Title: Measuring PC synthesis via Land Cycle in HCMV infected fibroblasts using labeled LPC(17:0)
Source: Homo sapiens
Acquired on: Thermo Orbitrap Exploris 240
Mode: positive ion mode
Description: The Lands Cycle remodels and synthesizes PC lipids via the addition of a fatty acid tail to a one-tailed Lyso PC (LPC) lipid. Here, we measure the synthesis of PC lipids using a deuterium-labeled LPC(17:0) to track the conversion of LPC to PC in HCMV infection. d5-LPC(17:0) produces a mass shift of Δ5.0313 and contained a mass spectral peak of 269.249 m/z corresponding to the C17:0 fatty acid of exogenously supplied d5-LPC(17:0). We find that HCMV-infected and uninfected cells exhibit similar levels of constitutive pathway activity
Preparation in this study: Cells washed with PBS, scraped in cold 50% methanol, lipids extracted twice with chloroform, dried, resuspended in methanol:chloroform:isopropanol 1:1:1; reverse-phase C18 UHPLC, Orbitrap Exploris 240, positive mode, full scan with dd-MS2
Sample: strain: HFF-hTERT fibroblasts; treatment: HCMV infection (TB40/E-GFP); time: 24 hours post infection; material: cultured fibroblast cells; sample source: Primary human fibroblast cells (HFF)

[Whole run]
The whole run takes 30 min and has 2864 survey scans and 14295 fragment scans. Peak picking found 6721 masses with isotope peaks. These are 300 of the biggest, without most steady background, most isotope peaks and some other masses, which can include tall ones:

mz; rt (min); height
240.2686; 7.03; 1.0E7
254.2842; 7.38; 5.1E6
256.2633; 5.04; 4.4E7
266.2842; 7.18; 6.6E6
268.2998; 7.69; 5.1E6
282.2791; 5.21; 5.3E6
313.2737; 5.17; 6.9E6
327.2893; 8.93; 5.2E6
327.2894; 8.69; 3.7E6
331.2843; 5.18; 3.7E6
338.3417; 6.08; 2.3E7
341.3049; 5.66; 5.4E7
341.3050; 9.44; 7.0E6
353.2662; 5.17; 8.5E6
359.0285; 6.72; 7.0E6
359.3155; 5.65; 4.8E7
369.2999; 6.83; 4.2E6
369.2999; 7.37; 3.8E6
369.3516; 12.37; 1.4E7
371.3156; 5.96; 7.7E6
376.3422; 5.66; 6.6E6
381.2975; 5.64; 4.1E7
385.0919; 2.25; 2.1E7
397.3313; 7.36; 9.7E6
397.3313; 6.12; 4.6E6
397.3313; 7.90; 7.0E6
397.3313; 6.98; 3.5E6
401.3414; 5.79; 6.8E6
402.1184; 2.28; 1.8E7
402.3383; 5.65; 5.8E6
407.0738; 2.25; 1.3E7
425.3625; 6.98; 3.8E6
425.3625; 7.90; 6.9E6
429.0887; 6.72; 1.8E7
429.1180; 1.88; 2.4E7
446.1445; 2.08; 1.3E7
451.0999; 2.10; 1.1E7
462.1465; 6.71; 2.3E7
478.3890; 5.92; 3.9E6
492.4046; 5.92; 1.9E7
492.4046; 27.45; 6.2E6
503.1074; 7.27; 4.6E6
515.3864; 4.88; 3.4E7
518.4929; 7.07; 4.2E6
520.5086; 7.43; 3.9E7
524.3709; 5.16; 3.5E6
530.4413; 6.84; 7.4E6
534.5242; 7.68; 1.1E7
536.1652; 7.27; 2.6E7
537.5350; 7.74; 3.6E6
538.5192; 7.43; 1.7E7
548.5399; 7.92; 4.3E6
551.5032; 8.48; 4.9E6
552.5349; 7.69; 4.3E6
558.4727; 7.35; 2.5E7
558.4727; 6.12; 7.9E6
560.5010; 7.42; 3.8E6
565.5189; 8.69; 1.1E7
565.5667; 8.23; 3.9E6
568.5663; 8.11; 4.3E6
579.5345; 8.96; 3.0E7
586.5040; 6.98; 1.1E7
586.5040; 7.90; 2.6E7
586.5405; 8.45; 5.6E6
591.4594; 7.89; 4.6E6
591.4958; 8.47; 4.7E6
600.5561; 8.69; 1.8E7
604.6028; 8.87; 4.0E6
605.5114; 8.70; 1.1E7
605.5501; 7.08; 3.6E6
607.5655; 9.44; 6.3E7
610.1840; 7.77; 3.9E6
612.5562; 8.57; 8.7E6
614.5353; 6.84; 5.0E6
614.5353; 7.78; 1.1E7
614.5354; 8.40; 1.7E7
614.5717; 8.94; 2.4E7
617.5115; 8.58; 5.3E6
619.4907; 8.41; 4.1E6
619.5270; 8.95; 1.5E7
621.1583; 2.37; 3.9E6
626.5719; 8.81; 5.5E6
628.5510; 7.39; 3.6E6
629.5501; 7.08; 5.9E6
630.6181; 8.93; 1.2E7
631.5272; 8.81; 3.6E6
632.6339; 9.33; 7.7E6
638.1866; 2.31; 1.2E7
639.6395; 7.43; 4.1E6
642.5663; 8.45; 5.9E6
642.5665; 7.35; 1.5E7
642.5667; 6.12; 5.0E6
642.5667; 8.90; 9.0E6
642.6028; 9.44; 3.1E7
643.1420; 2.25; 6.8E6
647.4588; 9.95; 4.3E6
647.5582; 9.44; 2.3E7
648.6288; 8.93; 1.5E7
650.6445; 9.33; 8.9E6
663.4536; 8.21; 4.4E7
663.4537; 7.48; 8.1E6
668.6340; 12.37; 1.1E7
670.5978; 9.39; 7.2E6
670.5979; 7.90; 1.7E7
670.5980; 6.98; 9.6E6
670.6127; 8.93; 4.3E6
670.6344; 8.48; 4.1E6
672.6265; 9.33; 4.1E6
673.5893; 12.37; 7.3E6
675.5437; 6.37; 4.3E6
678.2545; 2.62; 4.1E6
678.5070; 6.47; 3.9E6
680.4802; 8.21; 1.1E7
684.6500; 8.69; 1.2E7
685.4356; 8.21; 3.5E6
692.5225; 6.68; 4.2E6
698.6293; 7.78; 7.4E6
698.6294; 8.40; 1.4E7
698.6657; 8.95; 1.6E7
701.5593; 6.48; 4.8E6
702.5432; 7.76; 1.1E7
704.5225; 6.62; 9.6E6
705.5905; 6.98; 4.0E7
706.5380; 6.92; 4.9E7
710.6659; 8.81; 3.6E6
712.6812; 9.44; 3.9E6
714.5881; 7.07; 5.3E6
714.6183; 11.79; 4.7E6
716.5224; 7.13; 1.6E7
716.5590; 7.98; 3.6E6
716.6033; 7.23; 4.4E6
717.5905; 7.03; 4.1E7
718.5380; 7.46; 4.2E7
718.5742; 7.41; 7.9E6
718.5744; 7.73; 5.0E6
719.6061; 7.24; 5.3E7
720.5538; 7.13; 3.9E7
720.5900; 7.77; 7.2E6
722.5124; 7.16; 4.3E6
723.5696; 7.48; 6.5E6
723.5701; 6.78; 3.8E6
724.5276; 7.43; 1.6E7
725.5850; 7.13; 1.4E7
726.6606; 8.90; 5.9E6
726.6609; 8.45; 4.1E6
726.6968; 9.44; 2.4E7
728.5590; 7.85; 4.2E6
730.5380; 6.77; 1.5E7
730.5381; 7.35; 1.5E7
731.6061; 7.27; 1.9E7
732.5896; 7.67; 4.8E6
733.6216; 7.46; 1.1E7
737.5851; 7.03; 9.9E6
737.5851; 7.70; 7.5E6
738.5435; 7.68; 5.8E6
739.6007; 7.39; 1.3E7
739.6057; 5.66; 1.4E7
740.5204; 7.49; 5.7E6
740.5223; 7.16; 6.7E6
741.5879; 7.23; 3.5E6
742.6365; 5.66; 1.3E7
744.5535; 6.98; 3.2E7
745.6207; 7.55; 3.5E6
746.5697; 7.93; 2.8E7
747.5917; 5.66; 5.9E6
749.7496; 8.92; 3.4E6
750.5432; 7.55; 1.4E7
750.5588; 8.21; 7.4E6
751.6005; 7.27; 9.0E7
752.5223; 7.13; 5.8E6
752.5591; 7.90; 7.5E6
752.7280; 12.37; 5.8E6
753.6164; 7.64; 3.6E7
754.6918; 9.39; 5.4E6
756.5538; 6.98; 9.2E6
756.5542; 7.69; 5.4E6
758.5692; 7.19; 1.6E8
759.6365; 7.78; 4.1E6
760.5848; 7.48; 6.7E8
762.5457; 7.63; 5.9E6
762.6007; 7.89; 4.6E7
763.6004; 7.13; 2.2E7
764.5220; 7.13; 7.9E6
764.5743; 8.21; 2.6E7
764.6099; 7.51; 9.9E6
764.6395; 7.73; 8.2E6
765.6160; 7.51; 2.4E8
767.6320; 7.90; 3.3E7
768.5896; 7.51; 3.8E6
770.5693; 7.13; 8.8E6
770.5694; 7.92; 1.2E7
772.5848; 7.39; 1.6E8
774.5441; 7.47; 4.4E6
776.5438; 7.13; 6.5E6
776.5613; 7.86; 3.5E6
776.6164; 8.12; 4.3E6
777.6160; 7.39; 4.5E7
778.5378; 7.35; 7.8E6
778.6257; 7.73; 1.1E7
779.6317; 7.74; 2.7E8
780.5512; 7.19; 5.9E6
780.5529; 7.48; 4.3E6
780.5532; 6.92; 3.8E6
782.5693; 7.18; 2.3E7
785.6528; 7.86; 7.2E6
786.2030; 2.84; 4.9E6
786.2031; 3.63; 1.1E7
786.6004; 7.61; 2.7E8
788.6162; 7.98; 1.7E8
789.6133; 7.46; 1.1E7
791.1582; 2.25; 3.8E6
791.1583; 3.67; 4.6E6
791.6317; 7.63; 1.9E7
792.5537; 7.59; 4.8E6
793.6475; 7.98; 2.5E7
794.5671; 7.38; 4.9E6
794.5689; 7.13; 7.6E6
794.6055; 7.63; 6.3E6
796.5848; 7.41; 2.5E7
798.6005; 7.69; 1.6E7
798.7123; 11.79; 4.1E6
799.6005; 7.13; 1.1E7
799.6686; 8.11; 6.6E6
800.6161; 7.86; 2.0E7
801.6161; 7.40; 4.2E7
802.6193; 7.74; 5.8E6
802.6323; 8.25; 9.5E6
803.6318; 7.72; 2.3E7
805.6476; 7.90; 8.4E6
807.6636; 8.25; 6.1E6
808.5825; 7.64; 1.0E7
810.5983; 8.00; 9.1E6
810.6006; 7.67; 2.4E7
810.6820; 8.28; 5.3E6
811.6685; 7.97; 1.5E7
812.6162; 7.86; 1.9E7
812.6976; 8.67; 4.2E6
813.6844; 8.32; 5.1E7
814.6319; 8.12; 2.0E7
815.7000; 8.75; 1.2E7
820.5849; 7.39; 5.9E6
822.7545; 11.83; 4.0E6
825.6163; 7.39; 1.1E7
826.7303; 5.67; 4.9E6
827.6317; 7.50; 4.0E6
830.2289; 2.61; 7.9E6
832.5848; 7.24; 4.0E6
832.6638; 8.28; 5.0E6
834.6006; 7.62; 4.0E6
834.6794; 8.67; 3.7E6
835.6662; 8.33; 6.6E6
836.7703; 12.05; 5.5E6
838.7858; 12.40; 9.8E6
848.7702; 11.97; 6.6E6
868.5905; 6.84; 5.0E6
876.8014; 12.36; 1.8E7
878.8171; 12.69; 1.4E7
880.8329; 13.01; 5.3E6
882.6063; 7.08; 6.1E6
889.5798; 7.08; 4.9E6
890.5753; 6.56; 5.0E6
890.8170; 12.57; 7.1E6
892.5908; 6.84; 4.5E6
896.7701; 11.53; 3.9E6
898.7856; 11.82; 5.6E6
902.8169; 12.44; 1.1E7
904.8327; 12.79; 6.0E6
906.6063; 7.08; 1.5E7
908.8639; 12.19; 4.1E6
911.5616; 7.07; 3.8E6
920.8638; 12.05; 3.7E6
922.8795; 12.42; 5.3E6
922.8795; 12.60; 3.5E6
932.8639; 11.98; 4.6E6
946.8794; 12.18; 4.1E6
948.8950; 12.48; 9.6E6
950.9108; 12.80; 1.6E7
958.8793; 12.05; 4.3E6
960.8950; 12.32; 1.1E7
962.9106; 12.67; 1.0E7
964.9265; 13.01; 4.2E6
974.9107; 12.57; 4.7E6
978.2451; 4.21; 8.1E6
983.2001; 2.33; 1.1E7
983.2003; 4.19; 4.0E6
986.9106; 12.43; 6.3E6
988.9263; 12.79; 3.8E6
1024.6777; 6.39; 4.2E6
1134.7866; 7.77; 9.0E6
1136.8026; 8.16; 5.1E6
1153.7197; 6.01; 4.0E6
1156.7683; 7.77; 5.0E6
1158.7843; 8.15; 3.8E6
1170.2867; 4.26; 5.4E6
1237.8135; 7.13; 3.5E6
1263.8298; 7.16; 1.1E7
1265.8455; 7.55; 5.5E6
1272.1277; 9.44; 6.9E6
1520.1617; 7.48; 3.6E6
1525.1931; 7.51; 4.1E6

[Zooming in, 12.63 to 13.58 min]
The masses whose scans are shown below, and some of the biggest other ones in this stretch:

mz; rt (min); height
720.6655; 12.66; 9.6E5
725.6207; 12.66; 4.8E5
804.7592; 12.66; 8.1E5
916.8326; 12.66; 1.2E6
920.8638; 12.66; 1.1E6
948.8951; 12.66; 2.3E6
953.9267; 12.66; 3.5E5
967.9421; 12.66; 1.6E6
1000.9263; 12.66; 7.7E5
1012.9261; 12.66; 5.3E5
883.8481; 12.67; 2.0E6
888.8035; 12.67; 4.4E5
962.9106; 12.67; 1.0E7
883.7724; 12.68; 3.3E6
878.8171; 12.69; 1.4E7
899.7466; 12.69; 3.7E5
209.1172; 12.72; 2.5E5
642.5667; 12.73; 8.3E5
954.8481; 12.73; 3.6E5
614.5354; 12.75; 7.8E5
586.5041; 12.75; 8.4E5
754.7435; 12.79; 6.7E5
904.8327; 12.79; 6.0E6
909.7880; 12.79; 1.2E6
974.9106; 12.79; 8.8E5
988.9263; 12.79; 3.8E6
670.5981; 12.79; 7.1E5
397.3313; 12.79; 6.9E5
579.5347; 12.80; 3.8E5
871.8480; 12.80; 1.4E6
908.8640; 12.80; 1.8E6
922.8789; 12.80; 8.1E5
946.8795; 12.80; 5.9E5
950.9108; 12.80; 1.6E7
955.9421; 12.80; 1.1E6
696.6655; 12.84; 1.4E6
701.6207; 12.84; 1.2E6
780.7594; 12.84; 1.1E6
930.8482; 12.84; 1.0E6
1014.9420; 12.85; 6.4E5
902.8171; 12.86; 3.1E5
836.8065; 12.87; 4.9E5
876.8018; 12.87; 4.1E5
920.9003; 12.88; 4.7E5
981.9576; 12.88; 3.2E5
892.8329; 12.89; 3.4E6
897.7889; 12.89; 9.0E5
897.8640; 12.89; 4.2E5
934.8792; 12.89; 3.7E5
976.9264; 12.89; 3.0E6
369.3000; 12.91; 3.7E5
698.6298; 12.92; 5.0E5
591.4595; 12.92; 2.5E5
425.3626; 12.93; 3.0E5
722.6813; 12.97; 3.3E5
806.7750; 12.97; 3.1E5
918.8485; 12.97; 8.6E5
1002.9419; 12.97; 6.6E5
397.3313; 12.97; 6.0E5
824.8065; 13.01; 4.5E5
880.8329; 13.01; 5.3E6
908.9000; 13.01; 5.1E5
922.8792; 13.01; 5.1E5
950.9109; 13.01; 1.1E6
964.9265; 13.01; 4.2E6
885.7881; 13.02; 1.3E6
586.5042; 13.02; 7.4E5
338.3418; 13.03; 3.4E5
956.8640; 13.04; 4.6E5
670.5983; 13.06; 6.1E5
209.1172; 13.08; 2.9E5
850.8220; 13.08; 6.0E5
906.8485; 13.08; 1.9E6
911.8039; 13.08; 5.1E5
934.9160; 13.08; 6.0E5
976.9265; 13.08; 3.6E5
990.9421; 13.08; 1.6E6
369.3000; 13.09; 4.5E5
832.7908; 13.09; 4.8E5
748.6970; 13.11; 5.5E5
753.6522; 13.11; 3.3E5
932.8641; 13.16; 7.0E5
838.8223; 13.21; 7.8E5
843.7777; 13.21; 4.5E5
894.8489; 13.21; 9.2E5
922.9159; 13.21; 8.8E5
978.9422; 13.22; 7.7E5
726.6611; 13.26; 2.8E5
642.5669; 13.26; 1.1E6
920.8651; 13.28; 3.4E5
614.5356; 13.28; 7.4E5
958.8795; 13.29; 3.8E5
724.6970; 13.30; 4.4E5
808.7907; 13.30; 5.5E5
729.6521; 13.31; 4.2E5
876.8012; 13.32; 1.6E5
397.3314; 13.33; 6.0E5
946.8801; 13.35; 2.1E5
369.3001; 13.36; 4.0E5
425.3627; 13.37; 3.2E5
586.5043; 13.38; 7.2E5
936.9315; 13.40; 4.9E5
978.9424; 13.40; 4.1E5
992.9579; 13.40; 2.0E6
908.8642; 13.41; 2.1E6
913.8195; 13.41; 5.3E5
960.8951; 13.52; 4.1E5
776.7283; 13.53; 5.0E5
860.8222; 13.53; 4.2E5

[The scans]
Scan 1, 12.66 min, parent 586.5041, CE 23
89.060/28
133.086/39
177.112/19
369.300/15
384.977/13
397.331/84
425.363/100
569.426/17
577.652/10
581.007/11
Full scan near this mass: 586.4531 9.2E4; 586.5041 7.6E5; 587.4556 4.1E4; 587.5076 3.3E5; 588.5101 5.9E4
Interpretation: Ion formula probably C34H68NO6+.
Assigned peaks:
369.300 C22H41O4+
397.331 C24H45O4+
425.363 C26H49O4+

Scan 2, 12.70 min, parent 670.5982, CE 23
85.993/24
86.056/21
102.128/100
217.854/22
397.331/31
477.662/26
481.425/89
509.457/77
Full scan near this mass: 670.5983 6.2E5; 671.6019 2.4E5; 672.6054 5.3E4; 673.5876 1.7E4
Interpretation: Composition C40H80NO6+; not identified further. Estimated probability 0.99. Likely class: Glycerolipids.
Assigned peaks:
397.331 C24H45O4+
481.425 C30H57O4+
509.457 C32H61O4+

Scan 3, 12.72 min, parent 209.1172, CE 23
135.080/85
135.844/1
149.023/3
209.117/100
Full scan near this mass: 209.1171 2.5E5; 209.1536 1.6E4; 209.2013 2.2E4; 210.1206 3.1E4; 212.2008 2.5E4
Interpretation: Composition C12H17O3+; not identified further. Estimated probability 0.99.
Assigned peaks:
135.080 C9H11O+
209.117 C12H17O3+ (precursor)

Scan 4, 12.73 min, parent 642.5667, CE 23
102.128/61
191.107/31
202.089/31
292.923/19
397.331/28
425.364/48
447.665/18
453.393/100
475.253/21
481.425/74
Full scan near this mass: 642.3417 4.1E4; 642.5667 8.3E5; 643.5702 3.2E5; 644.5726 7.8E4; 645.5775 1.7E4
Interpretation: Composition C38H76NO6+; not identified further. Estimated probability 1.00.
Assigned peaks:
191.107 C12H15O2+
397.331 C24H45O4+
453.393 C28H53O4+
481.425 C30H57O4+

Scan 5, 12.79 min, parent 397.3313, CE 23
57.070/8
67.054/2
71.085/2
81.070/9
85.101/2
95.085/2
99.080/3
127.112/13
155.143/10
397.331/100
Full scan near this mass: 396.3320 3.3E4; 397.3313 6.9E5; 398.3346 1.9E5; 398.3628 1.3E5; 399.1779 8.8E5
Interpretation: Composition C24H45O4+; not identified further. Estimated probability 0.99. Likely class: Fatty Acyls. Possibly formed in the source.
Assigned peaks:
57.070 C4H9+
67.054 C5H7+
71.085 C5H11+
81.070 C6H9+
85.101 C6H13+
95.085 C7H11+
99.080 C6H11O+
127.112 C8H15O+
155.143 C10H19O+
397.331 C24H45O4+ (precursor)

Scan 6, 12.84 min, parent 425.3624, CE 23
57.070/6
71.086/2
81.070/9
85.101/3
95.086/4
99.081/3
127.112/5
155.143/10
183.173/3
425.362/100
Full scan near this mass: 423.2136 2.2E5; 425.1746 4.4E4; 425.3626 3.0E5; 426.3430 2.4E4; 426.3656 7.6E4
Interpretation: Composition C26H49O4+; not identified further. Possibly formed in the source. Estimated probability 1.00.
Assigned peaks:
57.070 C4H9+
71.086 C5H11+
81.070 C6H9+
85.101 C6H13+
95.086 C7H11+
99.081 C6H11O+
127.112 C8H15O+
155.143 C10H19O+
183.173 C12H23O+
425.362 C26H49O4+ (precursor)

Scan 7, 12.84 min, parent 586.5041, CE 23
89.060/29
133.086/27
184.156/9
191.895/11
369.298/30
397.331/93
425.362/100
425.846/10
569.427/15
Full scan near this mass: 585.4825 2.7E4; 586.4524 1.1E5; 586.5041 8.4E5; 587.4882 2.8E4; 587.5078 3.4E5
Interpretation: Ion formula probably C34H68NO6+.
Assigned peaks:
397.331 C24H45O4+
425.362 C26H49O4+

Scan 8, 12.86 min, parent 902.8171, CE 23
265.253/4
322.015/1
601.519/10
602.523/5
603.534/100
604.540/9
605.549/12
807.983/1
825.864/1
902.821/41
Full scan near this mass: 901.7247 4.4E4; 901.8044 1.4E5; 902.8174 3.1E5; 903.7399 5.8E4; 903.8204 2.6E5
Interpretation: Level 3: TG 54:3 | C57H104O6 | [M+NH4]+.
Assigned peaks:
601.519 C39H69O4+
603.534 C39H71O4+
605.549 C39H73O4+
902.821 C57H108NO6+ (precursor)

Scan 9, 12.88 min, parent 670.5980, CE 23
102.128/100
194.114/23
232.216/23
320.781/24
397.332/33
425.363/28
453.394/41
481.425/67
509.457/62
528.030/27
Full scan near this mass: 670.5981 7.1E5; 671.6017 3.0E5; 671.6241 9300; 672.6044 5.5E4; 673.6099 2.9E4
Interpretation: Composition C40H80NO6+; not identified further. Estimated probability 0.99. Likely class: Glycerolipids.
Assigned peaks:
425.363 C26H49O4+
453.394 C28H53O4+
481.425 C30H57O4+
509.457 C32H61O4+

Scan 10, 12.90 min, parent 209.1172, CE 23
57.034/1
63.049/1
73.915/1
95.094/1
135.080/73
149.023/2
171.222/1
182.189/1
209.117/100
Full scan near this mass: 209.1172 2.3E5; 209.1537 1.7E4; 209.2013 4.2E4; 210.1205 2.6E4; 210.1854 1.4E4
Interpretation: Composition C12H17O3+; not identified further. Estimated probability 0.97.
Assigned peaks:
135.080 C9H11O+
209.117 C12H17O3+ (precursor)

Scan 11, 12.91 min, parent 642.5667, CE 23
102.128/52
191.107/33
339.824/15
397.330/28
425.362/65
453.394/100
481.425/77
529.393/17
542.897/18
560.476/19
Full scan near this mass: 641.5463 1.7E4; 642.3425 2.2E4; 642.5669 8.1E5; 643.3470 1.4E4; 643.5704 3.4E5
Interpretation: Composition C38H76NO6+; not identified further. Estimated probability 1.00. Likely class: Glycerolipids.
Assigned peaks:
191.107 C12H15O2+
397.330 C24H45O4+
425.362 C26H49O4+
453.394 C28H53O4+
481.425 C30H57O4+

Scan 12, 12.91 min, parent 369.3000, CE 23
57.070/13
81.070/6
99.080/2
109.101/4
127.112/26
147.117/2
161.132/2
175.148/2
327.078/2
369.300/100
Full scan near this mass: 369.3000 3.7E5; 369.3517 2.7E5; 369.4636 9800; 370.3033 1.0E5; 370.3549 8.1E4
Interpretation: Composition C22H41O4+; not identified further. Estimated probability 1.00.
Assigned peaks:
57.070 C4H9+
81.070 C6H9+
99.080 C6H11O+
109.101 C8H13+
127.112 C8H15O+
147.117 C11H15+
161.132 C12H17+
175.148 C13H19+
369.300 C22H41O4+ (precursor)

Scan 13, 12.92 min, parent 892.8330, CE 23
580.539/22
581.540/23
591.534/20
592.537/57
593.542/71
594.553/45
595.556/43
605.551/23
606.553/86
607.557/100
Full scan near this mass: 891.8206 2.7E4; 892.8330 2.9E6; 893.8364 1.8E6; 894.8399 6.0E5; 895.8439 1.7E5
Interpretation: Composition C56H110NO6+; not identified further.

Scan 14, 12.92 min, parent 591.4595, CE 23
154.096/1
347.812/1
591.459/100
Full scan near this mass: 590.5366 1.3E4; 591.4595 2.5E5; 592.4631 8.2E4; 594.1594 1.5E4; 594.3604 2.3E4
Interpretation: Ion formula probably C34H64NaO6+.

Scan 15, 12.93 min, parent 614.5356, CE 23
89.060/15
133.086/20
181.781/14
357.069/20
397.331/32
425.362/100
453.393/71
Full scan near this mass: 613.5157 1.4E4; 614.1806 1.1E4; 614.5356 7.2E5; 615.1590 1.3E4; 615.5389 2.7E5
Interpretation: C36H72NO6+; most likely C36H68O6 as [M+NH4]+. No structure assigned. Estimated probability 0.98. Likely class: Glycerolipids.
Assigned peaks:
397.331 C24H45O4+
425.362 C26H49O4+
453.393 C28H53O4+

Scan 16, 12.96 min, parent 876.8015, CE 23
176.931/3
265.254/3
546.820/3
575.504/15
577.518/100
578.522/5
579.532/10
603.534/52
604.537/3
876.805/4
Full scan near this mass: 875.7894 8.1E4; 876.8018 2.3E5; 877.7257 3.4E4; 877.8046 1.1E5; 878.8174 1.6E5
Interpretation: Level 3: TG 52:2 | C55H102O6 | [M+NH4]+.
Assigned peaks:
575.504 C37H67O4+
577.518 C37H69O4+
603.534 C39H71O4+
876.805 C55H106NO6+ (precursor)

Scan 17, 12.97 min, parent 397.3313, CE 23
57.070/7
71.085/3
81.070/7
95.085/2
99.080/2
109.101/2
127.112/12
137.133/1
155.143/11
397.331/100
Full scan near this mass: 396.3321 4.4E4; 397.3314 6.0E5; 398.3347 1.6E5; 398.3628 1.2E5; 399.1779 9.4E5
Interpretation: Composition C24H45O4+; not identified further. Estimated probability 0.99. Likely class: Fatty Acyls. Possibly formed in the source.
Assigned peaks:
57.070 C4H9+
71.085 C5H11+
81.070 C6H9+
95.085 C7H11+
99.080 C6H11O+
109.101 C8H13+
127.112 C8H15O+
137.133 C10H17+
155.143 C10H19O+
397.331 C24H45O4+ (precursor)

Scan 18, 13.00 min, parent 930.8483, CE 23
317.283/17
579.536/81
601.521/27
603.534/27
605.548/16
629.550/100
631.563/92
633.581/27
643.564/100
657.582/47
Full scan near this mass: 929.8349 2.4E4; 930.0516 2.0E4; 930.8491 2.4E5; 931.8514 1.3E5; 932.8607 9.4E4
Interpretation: Composition C59H112NO6+; not identified further. Estimated probability 0.99. Likely class: Glycerolipids.
Assigned peaks:
317.283 C22H37O+
579.536 C37H71O4+
601.521 C39H69O4+
603.534 C39H71O4+
605.548 C39H73O4+
629.550 C41H73O4+
633.581 C41H77O4+
643.564 C42H75O4+
657.582 C43H77O4+

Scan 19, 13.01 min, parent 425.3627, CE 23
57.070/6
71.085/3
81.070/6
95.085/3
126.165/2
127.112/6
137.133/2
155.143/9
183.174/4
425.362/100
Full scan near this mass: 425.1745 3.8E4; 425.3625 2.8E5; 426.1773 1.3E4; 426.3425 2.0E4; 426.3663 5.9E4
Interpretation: Composition C26H49O4+; not identified further. Possibly formed in the source. Estimated probability 1.00.
Assigned peaks:
57.070 C4H9+
71.085 C5H11+
81.070 C6H9+
95.085 C7H11+
127.112 C8H15O+
137.133 C10H17+
155.143 C10H19O+
183.174 C12H23O+
425.362 C26H49O4+ (precursor)

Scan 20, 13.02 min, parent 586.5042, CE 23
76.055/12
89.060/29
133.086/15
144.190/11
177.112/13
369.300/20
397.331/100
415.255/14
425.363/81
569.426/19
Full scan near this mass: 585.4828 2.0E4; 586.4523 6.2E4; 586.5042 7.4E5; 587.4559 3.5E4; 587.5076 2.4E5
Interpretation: Ion formula probably C34H68NO6+.
Assigned peaks:
369.300 C22H41O4+
397.331 C24H45O4+
425.363 C26H49O4+

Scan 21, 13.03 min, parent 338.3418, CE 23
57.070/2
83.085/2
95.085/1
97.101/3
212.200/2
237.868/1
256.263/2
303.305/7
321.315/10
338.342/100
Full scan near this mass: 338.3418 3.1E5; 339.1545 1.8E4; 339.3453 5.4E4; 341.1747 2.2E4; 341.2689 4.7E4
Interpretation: C22H43NO, [M+H]+: FA 22:1 amide or an isomer (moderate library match).
Assigned peaks:
57.070 C4H9+
83.085 C6H11+
95.085 C7H11+
97.101 C7H13+
256.263 C16H34NO+
303.305 C22H39+
321.315 C22H41O+
338.342 C22H44NO+ (precursor)

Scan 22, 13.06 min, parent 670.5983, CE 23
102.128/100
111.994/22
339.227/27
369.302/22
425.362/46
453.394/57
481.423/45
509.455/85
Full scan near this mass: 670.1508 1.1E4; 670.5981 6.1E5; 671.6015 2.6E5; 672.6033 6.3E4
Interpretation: Composition C40H80NO6+; not identified further. Estimated probability 0.99. Likely class: Glycerolipids.
Assigned peaks:
425.362 C26H49O4+
453.394 C28H53O4+
509.455 C32H61O4+

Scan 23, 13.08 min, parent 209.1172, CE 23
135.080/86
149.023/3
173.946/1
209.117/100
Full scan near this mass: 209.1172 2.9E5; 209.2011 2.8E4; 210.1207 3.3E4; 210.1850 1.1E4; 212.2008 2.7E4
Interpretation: Composition C12H17O3+; not identified further. Estimated probability 0.99.
Assigned peaks:
135.080 C9H11O+
209.117 C12H17O3+ (precursor)

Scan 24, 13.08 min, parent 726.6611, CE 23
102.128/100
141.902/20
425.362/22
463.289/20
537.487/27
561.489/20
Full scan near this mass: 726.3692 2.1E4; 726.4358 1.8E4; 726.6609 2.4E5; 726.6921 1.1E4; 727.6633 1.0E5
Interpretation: Composition C44H88NO6+; not identified further. Estimated probability 0.99.
Assigned peaks:
425.362 C26H49O4+
537.487 C34H65O4+

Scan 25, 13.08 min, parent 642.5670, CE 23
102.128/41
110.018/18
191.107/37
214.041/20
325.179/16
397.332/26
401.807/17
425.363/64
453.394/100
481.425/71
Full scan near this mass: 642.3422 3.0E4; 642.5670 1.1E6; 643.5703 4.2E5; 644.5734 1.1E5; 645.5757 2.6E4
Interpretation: Composition C38H76NO6+; not identified further. Estimated probability 1.00. Likely class: Glycerolipids.
Assigned peaks:
191.107 C12H15O2+
397.332 C24H45O4+
425.363 C26H49O4+
453.394 C28H53O4+
481.425 C30H57O4+

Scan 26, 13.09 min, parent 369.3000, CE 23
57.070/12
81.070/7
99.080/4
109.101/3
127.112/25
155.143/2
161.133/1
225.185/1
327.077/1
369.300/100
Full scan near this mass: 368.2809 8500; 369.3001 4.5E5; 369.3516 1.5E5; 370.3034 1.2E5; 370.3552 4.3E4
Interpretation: Composition C22H41O4+; not identified further. Estimated probability 1.00. Likely class: Fatty Acyls. Possibly formed in the source.
Assigned peaks:
57.070 C4H9+
81.070 C6H9+
99.080 C6H11O+
109.101 C8H13+
127.112 C8H15O+
155.143 C10H19O+
161.133 C12H17+
225.185 C14H25O2+
369.300 C22H41O4+ (precursor)

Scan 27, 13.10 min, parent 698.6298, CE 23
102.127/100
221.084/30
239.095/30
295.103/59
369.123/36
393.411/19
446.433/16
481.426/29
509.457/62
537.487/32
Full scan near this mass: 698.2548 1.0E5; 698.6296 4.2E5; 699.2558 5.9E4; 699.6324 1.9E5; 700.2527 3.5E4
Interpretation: Composition C42H84NO6+; not identified further. Estimated probability 0.99. Likely class: Glycerolipids.
Assigned peaks:
481.426 C30H57O4+
509.457 C32H61O4+
537.487 C34H65O4+

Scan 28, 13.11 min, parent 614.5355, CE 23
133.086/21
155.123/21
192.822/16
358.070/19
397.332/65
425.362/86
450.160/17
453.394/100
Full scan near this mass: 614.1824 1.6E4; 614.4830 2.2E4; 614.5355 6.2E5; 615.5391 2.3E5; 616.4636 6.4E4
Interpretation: C36H72NO6+; most likely C36H68O6 as [M+NH4]+. No structure assigned. Estimated probability 0.96. Likely class: Glycerolipids.
Assigned peaks:
397.332 C24H45O4+
425.362 C26H49O4+
453.394 C28H53O4+

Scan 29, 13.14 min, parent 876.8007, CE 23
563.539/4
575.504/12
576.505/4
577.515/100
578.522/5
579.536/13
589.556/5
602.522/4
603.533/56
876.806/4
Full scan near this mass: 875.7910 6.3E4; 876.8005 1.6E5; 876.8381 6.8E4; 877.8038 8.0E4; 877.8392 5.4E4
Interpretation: Level 3: TG 52:2 | C55H102O6 | [M+NH4]+.
Assigned peaks:
563.539 C37H71O3+
575.504 C37H67O4+
579.536 C37H71O4+
589.556 C39H73O3+
603.533 C39H71O4+
876.806 C55H106NO6+ (precursor)

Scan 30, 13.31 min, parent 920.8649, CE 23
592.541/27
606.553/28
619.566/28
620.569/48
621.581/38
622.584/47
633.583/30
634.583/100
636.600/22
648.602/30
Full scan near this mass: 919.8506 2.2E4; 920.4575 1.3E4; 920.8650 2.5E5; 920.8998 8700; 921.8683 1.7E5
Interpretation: triacylglycerol; TG 55:1; C58H110O6; [M+NH4]+.
Assigned peaks:
619.566 C40H75O4+
621.581 C40H77O4+
633.583 C41H77O4+

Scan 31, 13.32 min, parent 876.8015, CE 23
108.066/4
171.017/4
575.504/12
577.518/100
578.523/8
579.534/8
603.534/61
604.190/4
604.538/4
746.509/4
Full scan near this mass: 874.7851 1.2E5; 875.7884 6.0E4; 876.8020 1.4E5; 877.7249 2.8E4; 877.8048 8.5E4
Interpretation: Level 3: TG 52:2 | C55H102O6 | [M+NH4]+.
Assigned peaks:
575.504 C37H67O4+
577.518 C37H69O4+
579.534 C37H71O4+
603.534 C39H71O4+

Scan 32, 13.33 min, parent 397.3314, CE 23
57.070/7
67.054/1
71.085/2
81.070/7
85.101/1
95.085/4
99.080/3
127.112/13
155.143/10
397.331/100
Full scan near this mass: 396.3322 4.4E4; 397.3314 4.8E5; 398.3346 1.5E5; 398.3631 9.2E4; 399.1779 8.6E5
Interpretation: Composition C24H45O4+; not identified further. Estimated probability 0.99. Likely class: Fatty Acyls. Possibly formed in the source.
Assigned peaks:
57.070 C4H9+
67.054 C5H7+
71.085 C5H11+
81.070 C6H9+
85.101 C6H13+
95.085 C7H11+
99.080 C6H11O+
127.112 C8H15O+
155.143 C10H19O+
397.331 C24H45O4+ (precursor)

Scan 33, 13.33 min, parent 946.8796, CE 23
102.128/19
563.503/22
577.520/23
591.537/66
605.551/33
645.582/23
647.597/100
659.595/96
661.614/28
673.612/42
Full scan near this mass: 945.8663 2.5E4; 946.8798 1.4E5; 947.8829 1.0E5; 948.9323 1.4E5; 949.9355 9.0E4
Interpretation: Composition C60H116NO6+; not identified further. Estimated probability 1.00. Likely class: Glycerolipids.
Assigned peaks:
563.503 C36H67O4+
577.520 C37H69O4+
605.551 C39H73O4+
645.582 C42H77O4+
647.597 C42H79O4+
659.595 C43H79O4+
661.614 C43H81O4+
673.612 C44H81O4+

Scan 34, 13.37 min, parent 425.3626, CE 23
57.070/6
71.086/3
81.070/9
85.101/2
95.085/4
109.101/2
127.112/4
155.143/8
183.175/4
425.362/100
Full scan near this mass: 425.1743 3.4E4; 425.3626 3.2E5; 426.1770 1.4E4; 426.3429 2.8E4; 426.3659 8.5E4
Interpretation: Composition C26H49O4+; not identified further. Possibly formed in the source. Estimated probability 1.00.
Assigned peaks:
57.070 C4H9+
71.086 C5H11+
81.070 C6H9+
85.101 C6H13+
95.085 C7H11+
109.101 C8H13+
127.112 C8H15O+
155.143 C10H19O+
183.175 C12H23O+
425.362 C26H49O4+ (precursor)

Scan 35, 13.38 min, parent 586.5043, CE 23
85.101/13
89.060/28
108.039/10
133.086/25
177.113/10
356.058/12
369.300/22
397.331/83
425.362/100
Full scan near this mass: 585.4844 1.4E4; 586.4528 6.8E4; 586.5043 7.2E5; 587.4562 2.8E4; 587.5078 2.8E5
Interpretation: Ion formula probably C34H68NO6+.
Assigned peaks:
85.101 C6H13+
369.300 C22H41O4+
397.331 C24H45O4+
425.362 C26H49O4+

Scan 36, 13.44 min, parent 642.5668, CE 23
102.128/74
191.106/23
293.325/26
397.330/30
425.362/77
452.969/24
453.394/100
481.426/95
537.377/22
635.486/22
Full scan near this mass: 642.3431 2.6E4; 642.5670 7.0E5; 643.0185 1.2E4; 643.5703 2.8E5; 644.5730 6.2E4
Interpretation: Composition C38H76NO6+; not identified further. Estimated probability 1.00. Likely class: Glycerolipids.
Assigned peaks:
191.106 C12H15O2+
397.330 C24H45O4+
425.362 C26H49O4+
453.394 C28H53O4+

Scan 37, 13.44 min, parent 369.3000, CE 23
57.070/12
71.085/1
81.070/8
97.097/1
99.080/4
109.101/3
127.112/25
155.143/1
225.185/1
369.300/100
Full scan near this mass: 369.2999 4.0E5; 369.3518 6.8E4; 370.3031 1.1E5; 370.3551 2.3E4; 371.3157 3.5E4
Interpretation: Composition C22H41O4+; not identified further. Possibly formed in the source. Estimated probability 1.00.
Assigned peaks:
57.070 C4H9+
71.085 C5H11+
81.070 C6H9+
99.080 C6H11O+
109.101 C8H13+
127.112 C8H15O+
155.143 C10H19O+
225.185 C14H25O2+
369.300 C22H41O4+ (precursor)

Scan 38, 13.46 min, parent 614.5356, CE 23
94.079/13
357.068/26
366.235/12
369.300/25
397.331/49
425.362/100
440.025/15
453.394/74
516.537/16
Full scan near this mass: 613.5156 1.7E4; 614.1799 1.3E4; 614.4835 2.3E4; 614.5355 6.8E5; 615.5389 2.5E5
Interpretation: C36H72NO6+; most likely C36H68O6 as [M+NH4]+. No structure assigned. Estimated probability 0.98.
Assigned peaks:
369.300 C22H41O4+
397.331 C24H45O4+
425.362 C26H49O4+
453.394 C28H53O4+

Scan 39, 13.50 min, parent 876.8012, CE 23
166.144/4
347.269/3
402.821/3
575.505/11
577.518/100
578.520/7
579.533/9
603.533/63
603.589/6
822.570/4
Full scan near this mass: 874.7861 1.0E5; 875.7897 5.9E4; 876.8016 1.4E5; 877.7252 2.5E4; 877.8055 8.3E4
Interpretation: [M+NH4]+ of TG 52:2, C55H102O6 (rule-based lipid annotation). Only the total of carbons and double bonds is known.
Assigned peaks:
575.505 C37H67O4+
577.518 C37H69O4+
579.533 C37H71O4+
603.533 C39H71O4+

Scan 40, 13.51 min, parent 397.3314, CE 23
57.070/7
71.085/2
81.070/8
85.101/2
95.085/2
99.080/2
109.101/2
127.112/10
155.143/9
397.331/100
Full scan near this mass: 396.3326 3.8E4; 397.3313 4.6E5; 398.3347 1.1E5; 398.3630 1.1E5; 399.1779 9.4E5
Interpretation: Composition C24H45O4+; not identified further. Estimated probability 0.99. Likely class: Fatty Acyls. Possibly formed in the source.
Assigned peaks:
57.070 C4H9+
71.085 C5H11+
81.070 C6H9+
85.101 C6H13+
95.085 C7H11+
99.080 C6H11O+
109.101 C8H13+
127.112 C8H15O+
155.143 C10H19O+
397.331 C24H45O4+ (precursor)

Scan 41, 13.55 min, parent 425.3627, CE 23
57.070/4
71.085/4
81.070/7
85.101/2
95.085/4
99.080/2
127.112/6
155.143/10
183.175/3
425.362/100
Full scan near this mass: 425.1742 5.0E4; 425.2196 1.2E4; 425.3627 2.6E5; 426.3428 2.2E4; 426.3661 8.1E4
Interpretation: Composition C26H49O4+; not identified further. Possibly formed in the source. Estimated probability 1.00.
Assigned peaks:
57.070 C4H9+
71.085 C5H11+
81.070 C6H9+
85.101 C6H13+
95.085 C7H11+
99.080 C6H11O+
127.112 C8H15O+
155.143 C10H19O+
183.175 C12H23O+
425.362 C26H49O4+ (precursor)

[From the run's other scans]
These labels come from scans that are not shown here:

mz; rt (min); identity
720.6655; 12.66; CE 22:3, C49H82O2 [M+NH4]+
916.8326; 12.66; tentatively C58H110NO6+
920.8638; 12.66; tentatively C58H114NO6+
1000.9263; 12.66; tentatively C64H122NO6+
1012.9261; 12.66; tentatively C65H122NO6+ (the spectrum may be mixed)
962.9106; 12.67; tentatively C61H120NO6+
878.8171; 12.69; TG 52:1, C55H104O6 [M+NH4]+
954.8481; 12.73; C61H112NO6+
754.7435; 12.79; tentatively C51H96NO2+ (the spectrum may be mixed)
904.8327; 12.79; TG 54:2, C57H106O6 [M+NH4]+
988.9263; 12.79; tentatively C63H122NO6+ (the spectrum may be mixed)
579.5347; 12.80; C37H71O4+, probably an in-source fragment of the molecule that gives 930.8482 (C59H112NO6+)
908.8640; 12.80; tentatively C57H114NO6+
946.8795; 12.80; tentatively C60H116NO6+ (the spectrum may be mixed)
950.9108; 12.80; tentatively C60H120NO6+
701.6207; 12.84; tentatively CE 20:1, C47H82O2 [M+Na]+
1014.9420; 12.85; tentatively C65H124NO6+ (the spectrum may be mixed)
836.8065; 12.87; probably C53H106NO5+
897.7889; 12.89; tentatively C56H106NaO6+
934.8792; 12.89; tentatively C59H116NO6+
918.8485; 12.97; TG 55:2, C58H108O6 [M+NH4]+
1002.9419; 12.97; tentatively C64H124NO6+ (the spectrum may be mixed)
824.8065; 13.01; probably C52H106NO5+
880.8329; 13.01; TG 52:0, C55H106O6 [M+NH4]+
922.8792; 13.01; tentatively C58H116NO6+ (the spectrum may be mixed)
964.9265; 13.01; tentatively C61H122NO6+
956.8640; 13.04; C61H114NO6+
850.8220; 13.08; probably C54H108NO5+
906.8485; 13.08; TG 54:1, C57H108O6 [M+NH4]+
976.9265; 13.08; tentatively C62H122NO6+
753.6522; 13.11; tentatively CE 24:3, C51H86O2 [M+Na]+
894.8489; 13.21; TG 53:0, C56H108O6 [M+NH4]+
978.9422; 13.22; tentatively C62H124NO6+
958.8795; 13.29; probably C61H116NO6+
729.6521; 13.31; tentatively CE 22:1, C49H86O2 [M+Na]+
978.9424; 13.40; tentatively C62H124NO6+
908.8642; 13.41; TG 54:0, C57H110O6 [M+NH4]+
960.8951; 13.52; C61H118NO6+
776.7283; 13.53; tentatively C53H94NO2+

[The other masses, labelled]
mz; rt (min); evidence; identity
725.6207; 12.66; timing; probably [M+Na]+ of the molecule that gives 720.6655 (CE 22:3)
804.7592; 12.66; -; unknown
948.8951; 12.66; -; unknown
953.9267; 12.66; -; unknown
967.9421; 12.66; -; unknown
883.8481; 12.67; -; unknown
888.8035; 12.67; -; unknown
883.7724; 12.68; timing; probably [M+Na]+ of the molecule that gives 878.8171 (TG 52:1)
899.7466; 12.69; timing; probably [M+K]+ of the molecule that gives 878.8171 (TG 52:1)
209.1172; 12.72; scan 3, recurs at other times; C12H17O3+ (perhaps background, or a peak's tail)
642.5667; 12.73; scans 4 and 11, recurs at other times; C38H76NO6+ (perhaps background, or a peak's tail)
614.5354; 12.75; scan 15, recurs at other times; probably C36H68O6 [M+NH4]+ (perhaps background, or a peak's tail)
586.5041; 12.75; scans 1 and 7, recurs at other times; tentatively C34H68NO6+ (perhaps background, or a peak's tail)
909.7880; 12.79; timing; probably [M+Na]+ of the molecule that gives 904.8327 (TG 54:2)
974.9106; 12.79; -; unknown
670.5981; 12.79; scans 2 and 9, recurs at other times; C40H80NO6+ (perhaps background, or a peak's tail)
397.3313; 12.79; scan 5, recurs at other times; C24H45O4+ (perhaps background, or a peak's tail)
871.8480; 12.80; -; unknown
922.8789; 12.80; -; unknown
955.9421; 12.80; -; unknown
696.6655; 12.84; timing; probably [M+NH4]+ of the molecule that gives 701.6207 (tentatively CE 20:1)
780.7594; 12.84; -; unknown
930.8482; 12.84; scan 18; C59H112NO6+
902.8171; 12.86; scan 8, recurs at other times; TG 54:3, C57H104O6 [M+NH4]+ (perhaps background, or a peak's tail)
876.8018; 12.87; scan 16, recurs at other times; TG 52:2, C55H102O6 [M+NH4]+ (perhaps background, or a peak's tail)
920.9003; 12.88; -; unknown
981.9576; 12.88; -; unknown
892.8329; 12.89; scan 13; probably C56H110NO6+
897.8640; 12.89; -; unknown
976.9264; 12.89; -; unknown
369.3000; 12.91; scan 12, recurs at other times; C22H41O4+ (perhaps background, or a peak's tail)
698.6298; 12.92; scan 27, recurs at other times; C42H84NO6+ (perhaps background, or a peak's tail)
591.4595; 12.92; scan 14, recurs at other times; tentatively C34H64NaO6+ (perhaps background, or a peak's tail)
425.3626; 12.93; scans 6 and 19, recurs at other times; C26H49O4+ (perhaps background, or a peak's tail)
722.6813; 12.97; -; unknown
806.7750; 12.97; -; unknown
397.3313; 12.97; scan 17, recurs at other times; C24H45O4+ (perhaps background, or a peak's tail)
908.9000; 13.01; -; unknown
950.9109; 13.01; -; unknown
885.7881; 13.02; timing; probably [M+Na]+ of the molecule that gives 880.8329 (TG 52:0)
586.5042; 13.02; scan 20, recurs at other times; tentatively C34H68NO6+ (perhaps background, or a peak's tail)
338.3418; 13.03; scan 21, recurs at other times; tentatively FA 22:1 amide or an isomer, C22H43NO [M+H]+, usually a lab contaminant (perhaps background, or a peak's tail)
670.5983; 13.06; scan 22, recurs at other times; C40H80NO6+ (perhaps background, or a peak's tail)
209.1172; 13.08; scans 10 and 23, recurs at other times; C12H17O3+ (perhaps background, or a peak's tail)
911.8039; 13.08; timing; probably [M+Na]+ of the molecule that gives 906.8485 (TG 54:1)
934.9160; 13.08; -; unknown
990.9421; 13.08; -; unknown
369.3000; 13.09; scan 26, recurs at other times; C22H41O4+ (perhaps background, or a peak's tail)
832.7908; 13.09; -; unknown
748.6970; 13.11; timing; probably [M+NH4]+ of the molecule that gives 753.6522 (tentatively CE 24:3)
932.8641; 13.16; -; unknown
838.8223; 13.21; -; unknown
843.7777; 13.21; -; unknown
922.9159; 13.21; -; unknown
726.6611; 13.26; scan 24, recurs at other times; C44H88NO6+ (perhaps background, or a peak's tail)
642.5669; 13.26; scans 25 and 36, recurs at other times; C38H76NO6+ (perhaps background, or a peak's tail)
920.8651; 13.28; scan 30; TG 55:1, C58H110O6 [M+NH4]+
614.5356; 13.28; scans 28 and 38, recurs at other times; probably C36H68O6 [M+NH4]+ (perhaps background, or a peak's tail)
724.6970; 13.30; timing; probably [M+NH4]+ of the molecule that gives 729.6521 (tentatively CE 22:1)
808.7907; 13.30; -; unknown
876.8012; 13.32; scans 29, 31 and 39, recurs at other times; TG 52:2, C55H102O6 [M+NH4]+ (perhaps background, or a peak's tail)
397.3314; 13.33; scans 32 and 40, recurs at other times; C24H45O4+ (perhaps background, or a peak's tail)
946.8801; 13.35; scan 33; C60H116NO6+
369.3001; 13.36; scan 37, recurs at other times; C22H41O4+ (perhaps background, or a peak's tail)
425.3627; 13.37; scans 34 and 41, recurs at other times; C26H49O4+ (perhaps background, or a peak's tail)
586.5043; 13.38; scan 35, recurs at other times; tentatively C34H68NO6+ (perhaps background, or a peak's tail)
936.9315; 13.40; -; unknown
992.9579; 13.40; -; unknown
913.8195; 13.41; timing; probably [M+Na]+ of the molecule that gives 908.8642 (TG 54:0)
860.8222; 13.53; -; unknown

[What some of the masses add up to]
- At 12.66 min, 2 masses probably come from one molecule, CE 22:3 (C49H82O2): 720.6655 [M+NH4]+ and 725.6207 [M+Na]+.
- At 12.69 min, 3 masses probably come from one molecule, TG 52:1 (C55H104O6): 878.8171 [M+NH4]+, 883.7724 [M+Na]+ and 899.7466 [M+K]+.
- At 12.79 min, 2 masses probably come from one molecule, TG 54:2 (C57H106O6): 904.8327 [M+NH4]+ and 909.7880 [M+Na]+.
- At 12.84 min, 2 masses probably come from one molecule, tentatively CE 20:1 (C47H82O2): 701.6207 [M+Na]+ and 696.6655 [M+NH4]+.
- At 13.01 min, 2 masses probably come from one molecule, TG 52:0 (C55H106O6): 880.8329 [M+NH4]+ and 885.7881 [M+Na]+.
- At 13.08 min, 2 masses probably come from one molecule, TG 54:1 (C57H108O6): 906.8485 [M+NH4]+ and 911.8039 [M+Na]+.
- At 13.11 min, 2 masses probably come from one molecule, tentatively CE 24:3 (C51H86O2): 753.6522 [M+Na]+ and 748.6970 [M+NH4]+.
- At 13.31 min, 2 masses probably come from one molecule, tentatively CE 22:1 (C49H86O2): 729.6521 [M+Na]+ and 724.6970 [M+NH4]+.
- At 13.41 min, 2 masses probably come from one molecule, TG 54:0 (C57H110O6): 908.8642 [M+NH4]+ and 913.8195 [M+Na]+.